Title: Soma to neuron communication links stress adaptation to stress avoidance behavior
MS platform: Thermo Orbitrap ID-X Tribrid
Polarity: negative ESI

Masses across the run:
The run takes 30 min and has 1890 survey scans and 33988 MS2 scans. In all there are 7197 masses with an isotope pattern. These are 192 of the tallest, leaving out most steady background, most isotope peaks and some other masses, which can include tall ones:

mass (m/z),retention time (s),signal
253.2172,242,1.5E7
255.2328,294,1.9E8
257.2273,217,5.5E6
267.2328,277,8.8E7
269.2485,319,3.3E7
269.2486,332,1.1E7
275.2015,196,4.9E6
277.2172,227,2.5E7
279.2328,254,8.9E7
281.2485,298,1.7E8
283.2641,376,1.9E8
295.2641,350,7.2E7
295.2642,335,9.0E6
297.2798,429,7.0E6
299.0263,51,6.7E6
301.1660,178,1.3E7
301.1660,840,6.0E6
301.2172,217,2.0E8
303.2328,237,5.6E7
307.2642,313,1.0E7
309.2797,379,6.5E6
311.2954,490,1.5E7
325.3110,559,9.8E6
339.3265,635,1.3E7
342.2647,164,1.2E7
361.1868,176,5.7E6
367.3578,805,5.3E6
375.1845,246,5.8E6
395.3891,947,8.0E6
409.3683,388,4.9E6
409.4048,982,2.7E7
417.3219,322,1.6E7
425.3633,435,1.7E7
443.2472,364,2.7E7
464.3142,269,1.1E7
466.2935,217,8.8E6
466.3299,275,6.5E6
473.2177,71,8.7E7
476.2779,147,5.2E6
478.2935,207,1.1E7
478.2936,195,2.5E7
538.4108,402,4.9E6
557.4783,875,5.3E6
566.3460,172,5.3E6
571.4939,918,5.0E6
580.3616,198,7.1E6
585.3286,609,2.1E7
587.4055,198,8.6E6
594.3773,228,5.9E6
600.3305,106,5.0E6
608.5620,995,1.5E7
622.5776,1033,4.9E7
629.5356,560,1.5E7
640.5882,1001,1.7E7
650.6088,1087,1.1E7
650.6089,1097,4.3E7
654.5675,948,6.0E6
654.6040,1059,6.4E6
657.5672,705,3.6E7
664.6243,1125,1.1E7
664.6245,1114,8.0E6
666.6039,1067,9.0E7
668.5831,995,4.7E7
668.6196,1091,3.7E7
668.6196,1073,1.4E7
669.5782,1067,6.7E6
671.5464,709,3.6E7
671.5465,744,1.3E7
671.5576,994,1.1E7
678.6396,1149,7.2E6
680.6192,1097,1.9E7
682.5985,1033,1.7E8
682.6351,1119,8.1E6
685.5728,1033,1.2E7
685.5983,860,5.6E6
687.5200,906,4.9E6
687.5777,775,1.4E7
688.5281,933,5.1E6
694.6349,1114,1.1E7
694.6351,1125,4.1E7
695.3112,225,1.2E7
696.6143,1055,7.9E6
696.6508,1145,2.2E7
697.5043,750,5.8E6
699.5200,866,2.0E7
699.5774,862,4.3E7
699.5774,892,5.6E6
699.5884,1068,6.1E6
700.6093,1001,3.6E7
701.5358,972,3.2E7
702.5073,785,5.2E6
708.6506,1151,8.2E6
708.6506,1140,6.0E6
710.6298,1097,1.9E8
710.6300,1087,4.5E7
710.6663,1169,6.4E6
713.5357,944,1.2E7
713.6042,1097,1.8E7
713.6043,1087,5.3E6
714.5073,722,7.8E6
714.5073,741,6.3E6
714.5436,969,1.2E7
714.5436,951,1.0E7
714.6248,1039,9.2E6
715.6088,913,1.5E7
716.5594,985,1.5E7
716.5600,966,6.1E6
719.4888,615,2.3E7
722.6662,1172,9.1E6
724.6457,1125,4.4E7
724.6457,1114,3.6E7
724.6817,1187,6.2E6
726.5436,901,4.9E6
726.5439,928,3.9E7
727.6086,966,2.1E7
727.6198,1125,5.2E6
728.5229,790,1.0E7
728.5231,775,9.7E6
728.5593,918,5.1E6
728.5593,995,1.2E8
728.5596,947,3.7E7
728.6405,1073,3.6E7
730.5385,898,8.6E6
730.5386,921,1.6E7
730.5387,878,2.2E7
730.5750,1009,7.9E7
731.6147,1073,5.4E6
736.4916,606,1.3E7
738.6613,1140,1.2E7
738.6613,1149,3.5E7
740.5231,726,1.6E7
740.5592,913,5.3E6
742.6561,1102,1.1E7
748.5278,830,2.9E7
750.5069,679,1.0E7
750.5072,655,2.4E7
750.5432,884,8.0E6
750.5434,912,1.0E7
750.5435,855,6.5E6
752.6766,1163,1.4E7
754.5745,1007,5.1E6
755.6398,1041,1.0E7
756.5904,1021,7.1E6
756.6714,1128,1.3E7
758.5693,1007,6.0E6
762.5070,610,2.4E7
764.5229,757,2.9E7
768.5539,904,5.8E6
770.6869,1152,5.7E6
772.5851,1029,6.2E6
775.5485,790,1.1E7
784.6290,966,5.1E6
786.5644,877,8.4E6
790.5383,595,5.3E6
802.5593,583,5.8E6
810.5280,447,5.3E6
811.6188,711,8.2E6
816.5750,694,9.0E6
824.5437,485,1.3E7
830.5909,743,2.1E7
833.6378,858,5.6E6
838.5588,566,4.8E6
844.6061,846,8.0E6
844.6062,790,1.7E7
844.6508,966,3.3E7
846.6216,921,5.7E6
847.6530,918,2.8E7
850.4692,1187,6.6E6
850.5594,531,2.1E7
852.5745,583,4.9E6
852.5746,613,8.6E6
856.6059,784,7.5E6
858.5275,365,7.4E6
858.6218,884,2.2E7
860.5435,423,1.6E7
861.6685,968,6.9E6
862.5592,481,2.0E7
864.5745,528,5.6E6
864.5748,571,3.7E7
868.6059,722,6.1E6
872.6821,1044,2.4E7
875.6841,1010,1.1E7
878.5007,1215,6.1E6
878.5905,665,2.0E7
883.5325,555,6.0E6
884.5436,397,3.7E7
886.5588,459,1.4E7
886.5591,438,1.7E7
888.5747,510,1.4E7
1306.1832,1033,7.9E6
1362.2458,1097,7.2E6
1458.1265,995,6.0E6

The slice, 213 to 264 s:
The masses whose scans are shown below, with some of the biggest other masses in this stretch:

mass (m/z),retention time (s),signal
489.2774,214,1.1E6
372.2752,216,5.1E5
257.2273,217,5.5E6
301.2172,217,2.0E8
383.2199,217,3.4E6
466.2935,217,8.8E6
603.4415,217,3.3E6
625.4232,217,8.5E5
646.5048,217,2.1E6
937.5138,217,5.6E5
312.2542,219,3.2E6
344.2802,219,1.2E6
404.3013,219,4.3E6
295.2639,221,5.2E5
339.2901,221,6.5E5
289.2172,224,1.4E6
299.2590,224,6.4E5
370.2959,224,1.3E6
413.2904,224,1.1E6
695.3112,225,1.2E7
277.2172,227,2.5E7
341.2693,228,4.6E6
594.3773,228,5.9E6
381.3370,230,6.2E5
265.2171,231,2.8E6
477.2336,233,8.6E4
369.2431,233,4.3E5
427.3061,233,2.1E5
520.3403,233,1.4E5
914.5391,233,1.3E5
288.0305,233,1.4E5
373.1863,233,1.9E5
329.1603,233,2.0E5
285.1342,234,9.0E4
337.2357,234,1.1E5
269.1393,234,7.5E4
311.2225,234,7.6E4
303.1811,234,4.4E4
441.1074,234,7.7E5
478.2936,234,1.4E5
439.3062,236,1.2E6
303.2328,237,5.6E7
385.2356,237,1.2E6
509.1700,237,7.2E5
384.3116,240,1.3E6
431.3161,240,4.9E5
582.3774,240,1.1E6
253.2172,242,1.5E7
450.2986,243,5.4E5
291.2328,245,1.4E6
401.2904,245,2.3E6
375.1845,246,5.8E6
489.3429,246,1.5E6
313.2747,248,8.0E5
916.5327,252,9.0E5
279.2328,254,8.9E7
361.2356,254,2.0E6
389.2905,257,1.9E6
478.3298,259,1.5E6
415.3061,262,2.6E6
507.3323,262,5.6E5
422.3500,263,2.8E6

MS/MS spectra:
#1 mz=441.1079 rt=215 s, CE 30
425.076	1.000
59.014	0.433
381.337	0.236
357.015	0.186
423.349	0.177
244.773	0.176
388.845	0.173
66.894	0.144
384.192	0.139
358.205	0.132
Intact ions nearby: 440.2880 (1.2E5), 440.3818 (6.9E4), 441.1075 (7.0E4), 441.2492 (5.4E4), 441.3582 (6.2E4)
Tentative composition C20H18ClN6O4-. A better scan would help confirm this. Estimated probability 0.70. The spectrum may be mixed.
Possible structures for C20H18N6O4 [M+Cl]- (probability): 0.29 CC(=O)OCCN(CCC#N)c1ccc(N=Nc2ccc([N+](=O)[O-])cc2C#N)cc1; 0.71 none of these

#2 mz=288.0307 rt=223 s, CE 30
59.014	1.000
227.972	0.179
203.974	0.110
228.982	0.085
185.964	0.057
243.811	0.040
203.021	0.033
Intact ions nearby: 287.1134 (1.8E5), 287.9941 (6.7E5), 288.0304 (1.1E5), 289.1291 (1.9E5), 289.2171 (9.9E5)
Tentative formulas, best first: C11H12Cl2N3O2-, score 0.59. The first would be C11H13Cl2N3O2 as [M-H]-. The spectrum may be mixed.

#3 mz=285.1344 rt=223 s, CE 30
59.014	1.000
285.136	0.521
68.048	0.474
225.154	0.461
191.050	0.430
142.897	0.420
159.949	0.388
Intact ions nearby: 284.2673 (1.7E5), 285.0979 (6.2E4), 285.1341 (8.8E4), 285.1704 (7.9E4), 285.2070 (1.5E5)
The ion is C14H21O6-. A better scan would help confirm this. The spectrum may be mixed.

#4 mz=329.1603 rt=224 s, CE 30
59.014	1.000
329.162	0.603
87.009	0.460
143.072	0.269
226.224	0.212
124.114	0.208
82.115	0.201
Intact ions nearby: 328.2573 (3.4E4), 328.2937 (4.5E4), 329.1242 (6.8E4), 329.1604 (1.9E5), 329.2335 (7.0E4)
The ion is C16H25O7-. A better scan would help confirm this. Estimated probability 0.94.

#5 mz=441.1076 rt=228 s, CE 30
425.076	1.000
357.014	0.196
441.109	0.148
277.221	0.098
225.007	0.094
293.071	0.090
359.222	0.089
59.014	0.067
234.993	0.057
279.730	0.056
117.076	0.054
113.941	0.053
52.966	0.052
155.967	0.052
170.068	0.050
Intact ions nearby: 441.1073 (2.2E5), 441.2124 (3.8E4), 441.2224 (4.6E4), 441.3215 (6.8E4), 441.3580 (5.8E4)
Tentative composition C20H18ClN6O4-. A better scan would help confirm this. Estimated probability 0.70. The spectrum may be mixed.
Possible structures for C20H18N6O4 [M+Cl]- (probability): 0.29 CC(=O)OCCN(CCC#N)c1ccc(N=Nc2ccc([N+](=O)[O-])cc2C#N)cc1; 0.71 none of these

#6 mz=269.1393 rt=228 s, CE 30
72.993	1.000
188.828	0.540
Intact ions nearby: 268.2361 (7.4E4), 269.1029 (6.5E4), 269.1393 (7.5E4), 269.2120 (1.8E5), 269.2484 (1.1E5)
Tentative composition C14H21O5-. A better scan would help confirm this. Estimated probability 0.88. The spectrum may be mixed.

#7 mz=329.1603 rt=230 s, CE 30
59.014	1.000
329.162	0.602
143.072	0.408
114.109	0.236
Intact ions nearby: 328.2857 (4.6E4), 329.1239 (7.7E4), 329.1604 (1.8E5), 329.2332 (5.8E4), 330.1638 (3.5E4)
Tentative composition C16H25O7-. Estimated probability 0.80. The spectrum may be mixed.

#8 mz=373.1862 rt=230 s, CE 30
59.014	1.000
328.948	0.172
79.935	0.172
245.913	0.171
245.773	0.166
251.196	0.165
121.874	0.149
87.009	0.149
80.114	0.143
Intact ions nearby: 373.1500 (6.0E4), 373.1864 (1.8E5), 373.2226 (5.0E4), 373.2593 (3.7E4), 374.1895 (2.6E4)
The ion is C18H29O8-. A better scan would help confirm this. Estimated probability 0.96.

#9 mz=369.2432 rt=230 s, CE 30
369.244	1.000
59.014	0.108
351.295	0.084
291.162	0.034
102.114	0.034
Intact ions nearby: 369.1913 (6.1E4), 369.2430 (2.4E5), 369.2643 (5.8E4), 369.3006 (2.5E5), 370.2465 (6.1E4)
Tentative composition C24H33O3-. A better scan would help confirm this. The spectrum may be mixed.

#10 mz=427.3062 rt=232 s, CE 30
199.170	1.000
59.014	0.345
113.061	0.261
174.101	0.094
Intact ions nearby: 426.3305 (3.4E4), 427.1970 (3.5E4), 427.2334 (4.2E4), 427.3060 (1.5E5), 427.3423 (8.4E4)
Tentative composition C24H43O6-. Estimated probability 0.56. The spectrum may be mixed.

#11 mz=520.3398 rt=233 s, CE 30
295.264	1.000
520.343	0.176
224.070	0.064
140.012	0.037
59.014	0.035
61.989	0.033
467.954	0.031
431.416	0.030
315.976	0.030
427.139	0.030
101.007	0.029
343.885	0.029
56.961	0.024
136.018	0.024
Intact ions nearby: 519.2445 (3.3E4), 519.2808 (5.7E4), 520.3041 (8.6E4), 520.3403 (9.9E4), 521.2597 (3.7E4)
Tentative composition C26H51NO7P-. Estimated probability 0.63. The spectrum may be mixed.

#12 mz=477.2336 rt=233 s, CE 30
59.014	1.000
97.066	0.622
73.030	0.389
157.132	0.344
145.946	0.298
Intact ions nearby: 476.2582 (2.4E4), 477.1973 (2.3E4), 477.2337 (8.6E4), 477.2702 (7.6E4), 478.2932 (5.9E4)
Tentative composition C22H37O11-. Estimated probability 0.69. The spectrum may be mixed.

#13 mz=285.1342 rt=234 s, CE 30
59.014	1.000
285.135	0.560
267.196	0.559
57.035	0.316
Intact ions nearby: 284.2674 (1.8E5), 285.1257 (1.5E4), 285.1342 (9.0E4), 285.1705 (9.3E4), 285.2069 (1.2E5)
The ion is C14H21O6-. A better scan would help confirm this. Estimated probability 0.93. The spectrum may be mixed.

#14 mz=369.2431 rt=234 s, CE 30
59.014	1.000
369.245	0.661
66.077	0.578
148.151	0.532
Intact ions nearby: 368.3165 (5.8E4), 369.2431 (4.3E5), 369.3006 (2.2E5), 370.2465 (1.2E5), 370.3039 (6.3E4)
Tentative composition C24H33O3-. A better scan would help confirm this.

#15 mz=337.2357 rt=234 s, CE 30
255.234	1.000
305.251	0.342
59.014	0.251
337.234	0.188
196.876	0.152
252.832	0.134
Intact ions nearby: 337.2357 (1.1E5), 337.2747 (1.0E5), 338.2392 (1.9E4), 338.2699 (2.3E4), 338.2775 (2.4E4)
Tentative composition C18H34NaO4-. Another ion of the same compound would help confirm this. Estimated probability 0.78. The spectrum may be mixed.

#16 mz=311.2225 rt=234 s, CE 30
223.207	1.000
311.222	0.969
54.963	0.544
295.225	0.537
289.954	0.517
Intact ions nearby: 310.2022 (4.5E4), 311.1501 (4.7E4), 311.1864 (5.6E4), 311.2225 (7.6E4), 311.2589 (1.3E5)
Tentative composition C18H31O4-. The spectrum may be mixed.

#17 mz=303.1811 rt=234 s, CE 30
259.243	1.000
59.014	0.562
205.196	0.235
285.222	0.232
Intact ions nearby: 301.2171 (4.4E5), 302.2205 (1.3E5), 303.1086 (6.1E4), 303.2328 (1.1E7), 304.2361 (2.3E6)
The ion is C15H27O6-. A better scan would help confirm this. The spectrum may be mixed.

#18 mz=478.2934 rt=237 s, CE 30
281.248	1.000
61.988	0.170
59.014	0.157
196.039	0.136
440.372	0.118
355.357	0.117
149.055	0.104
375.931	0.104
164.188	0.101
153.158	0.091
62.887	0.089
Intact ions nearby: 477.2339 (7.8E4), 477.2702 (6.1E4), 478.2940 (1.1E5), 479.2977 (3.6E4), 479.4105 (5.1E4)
LPE 18:1, C23H46NO7P, [M-H]-; lysophosphatidylethanolamine by its class-specific fragments.

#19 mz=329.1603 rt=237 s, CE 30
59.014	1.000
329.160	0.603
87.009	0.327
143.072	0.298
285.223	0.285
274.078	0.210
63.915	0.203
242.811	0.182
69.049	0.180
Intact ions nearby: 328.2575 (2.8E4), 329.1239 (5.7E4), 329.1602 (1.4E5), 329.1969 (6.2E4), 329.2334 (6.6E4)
Tentative composition C16H25O7-. A better scan would help confirm this. Estimated probability 0.83. The spectrum may be mixed.

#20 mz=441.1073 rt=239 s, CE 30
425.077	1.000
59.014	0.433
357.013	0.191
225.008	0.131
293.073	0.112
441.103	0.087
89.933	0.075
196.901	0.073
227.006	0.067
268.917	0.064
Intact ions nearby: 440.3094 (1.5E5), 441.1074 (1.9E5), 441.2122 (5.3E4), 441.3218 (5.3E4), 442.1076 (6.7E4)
Unknown. The spectrum may be mixed.

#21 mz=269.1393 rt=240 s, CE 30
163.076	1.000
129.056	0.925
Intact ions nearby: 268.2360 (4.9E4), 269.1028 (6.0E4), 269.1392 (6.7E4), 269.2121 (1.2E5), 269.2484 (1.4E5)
The ion is C14H21O5-. A better scan would help confirm this. Estimated probability 0.96. The spectrum may be mixed.

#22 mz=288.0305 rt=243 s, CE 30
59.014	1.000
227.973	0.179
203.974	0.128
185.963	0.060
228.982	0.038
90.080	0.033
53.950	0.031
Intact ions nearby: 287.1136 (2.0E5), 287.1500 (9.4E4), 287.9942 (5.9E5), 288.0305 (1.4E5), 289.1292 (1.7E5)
Tentative formulas, best first: C11H12Cl2N3O2-, score 0.16. The spectrum may be mixed.

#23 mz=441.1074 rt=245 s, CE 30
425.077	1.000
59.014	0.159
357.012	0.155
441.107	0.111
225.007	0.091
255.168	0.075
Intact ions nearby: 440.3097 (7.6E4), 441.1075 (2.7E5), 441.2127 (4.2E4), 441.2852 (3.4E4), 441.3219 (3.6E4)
Tentative formulas, best first: C16H25O12S-, score 0.35.

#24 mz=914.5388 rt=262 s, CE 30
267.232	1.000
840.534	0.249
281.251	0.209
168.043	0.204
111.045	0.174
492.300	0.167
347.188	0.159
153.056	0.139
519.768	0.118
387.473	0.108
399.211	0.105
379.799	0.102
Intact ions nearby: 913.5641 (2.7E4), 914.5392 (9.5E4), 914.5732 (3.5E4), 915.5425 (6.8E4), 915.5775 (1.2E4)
No annotation.

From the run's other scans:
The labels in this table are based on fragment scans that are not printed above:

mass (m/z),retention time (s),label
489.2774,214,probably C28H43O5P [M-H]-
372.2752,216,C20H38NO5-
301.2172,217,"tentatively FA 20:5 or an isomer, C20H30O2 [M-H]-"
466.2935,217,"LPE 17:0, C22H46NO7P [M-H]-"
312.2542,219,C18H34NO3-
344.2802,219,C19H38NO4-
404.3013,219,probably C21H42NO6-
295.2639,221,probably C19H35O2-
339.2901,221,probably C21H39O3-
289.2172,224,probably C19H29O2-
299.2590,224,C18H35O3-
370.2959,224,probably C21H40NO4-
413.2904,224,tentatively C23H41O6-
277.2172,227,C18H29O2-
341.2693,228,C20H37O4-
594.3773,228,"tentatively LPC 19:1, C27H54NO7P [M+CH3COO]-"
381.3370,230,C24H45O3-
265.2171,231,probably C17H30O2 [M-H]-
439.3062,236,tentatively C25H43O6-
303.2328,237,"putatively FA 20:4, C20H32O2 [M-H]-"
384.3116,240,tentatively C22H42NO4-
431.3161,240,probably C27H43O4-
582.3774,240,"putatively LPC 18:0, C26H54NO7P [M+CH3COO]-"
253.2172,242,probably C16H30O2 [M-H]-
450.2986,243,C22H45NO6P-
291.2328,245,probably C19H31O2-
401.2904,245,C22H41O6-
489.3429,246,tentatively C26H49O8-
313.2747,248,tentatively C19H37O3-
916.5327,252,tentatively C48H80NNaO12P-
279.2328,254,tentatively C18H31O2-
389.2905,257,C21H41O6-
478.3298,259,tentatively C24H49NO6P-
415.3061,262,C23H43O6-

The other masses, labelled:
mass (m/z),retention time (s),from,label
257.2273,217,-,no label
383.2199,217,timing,probably [M-H+CH3COONa]- of the molecule that gives 301.2172 (tentatively FA 20:5 or an isomer)
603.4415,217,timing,probably [2M-H]- of the molecule that gives 301.2172 (tentatively FA 20:5 or an isomer)
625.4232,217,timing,probably [2M+Na-2H]- of the molecule that gives 301.2172 (tentatively FA 20:5 or an isomer)
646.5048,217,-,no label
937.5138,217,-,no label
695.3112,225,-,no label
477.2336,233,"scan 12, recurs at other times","tentatively C22H37O11- (the spectrum may be mixed) (perhaps background, or a peak's tail)"
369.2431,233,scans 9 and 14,tentatively C24H33O3- (the spectrum may be mixed)
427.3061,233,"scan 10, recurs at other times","tentatively C24H43O6- (the spectrum may be mixed) (perhaps background, or a peak's tail)"
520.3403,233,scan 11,tentatively C26H51NO7P- (the spectrum may be mixed)
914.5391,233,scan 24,no label
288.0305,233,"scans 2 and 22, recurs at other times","no label (perhaps background, or a peak's tail)"
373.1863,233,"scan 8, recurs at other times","probably C18H29O8- (perhaps background, or a peak's tail)"
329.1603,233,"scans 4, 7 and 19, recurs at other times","probably C16H25O7- (perhaps background, or a peak's tail)"
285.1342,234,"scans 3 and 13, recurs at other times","probably C14H21O6- (the spectrum may be mixed) (perhaps background, or a peak's tail)"
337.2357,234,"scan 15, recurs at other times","tentatively C18H34NaO4- (the spectrum may be mixed) (perhaps background, or a peak's tail)"
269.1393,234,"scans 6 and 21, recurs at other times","tentatively C14H21O5- (the spectrum may be mixed) (perhaps background, or a peak's tail)"
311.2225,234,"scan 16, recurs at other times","tentatively C18H31O4- (the spectrum may be mixed) (perhaps background, or a peak's tail)"
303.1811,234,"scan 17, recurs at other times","probably C15H27O6- (the spectrum may be mixed) (perhaps background, or a peak's tail)"
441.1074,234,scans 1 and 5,tentatively C20H18ClN6O4- (the spectrum may be mixed)
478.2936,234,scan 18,"LPE 18:1, C23H46NO7P [M-H]-"
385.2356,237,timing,probably [M-H+CH3COONa]- of the molecule that gives 303.2328 (putatively FA 20:4)
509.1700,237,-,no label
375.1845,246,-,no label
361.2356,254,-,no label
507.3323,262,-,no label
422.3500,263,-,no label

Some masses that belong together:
- At 217 s, 4 masses probably come from one molecule, tentatively FA 20:5 or an isomer (C20H30O2): 301.2172 [M-H]-, 383.2199 [M-H+CH3COONa]-, 603.4415 [2M-H]- and 625.4232 [2M+Na-2H]-.
- At 237 s, 2 masses probably come from one molecule, putatively FA 20:4 (C20H32O2): 303.2328 [M-H]- and 385.2356 [M-H+CH3COONa]-.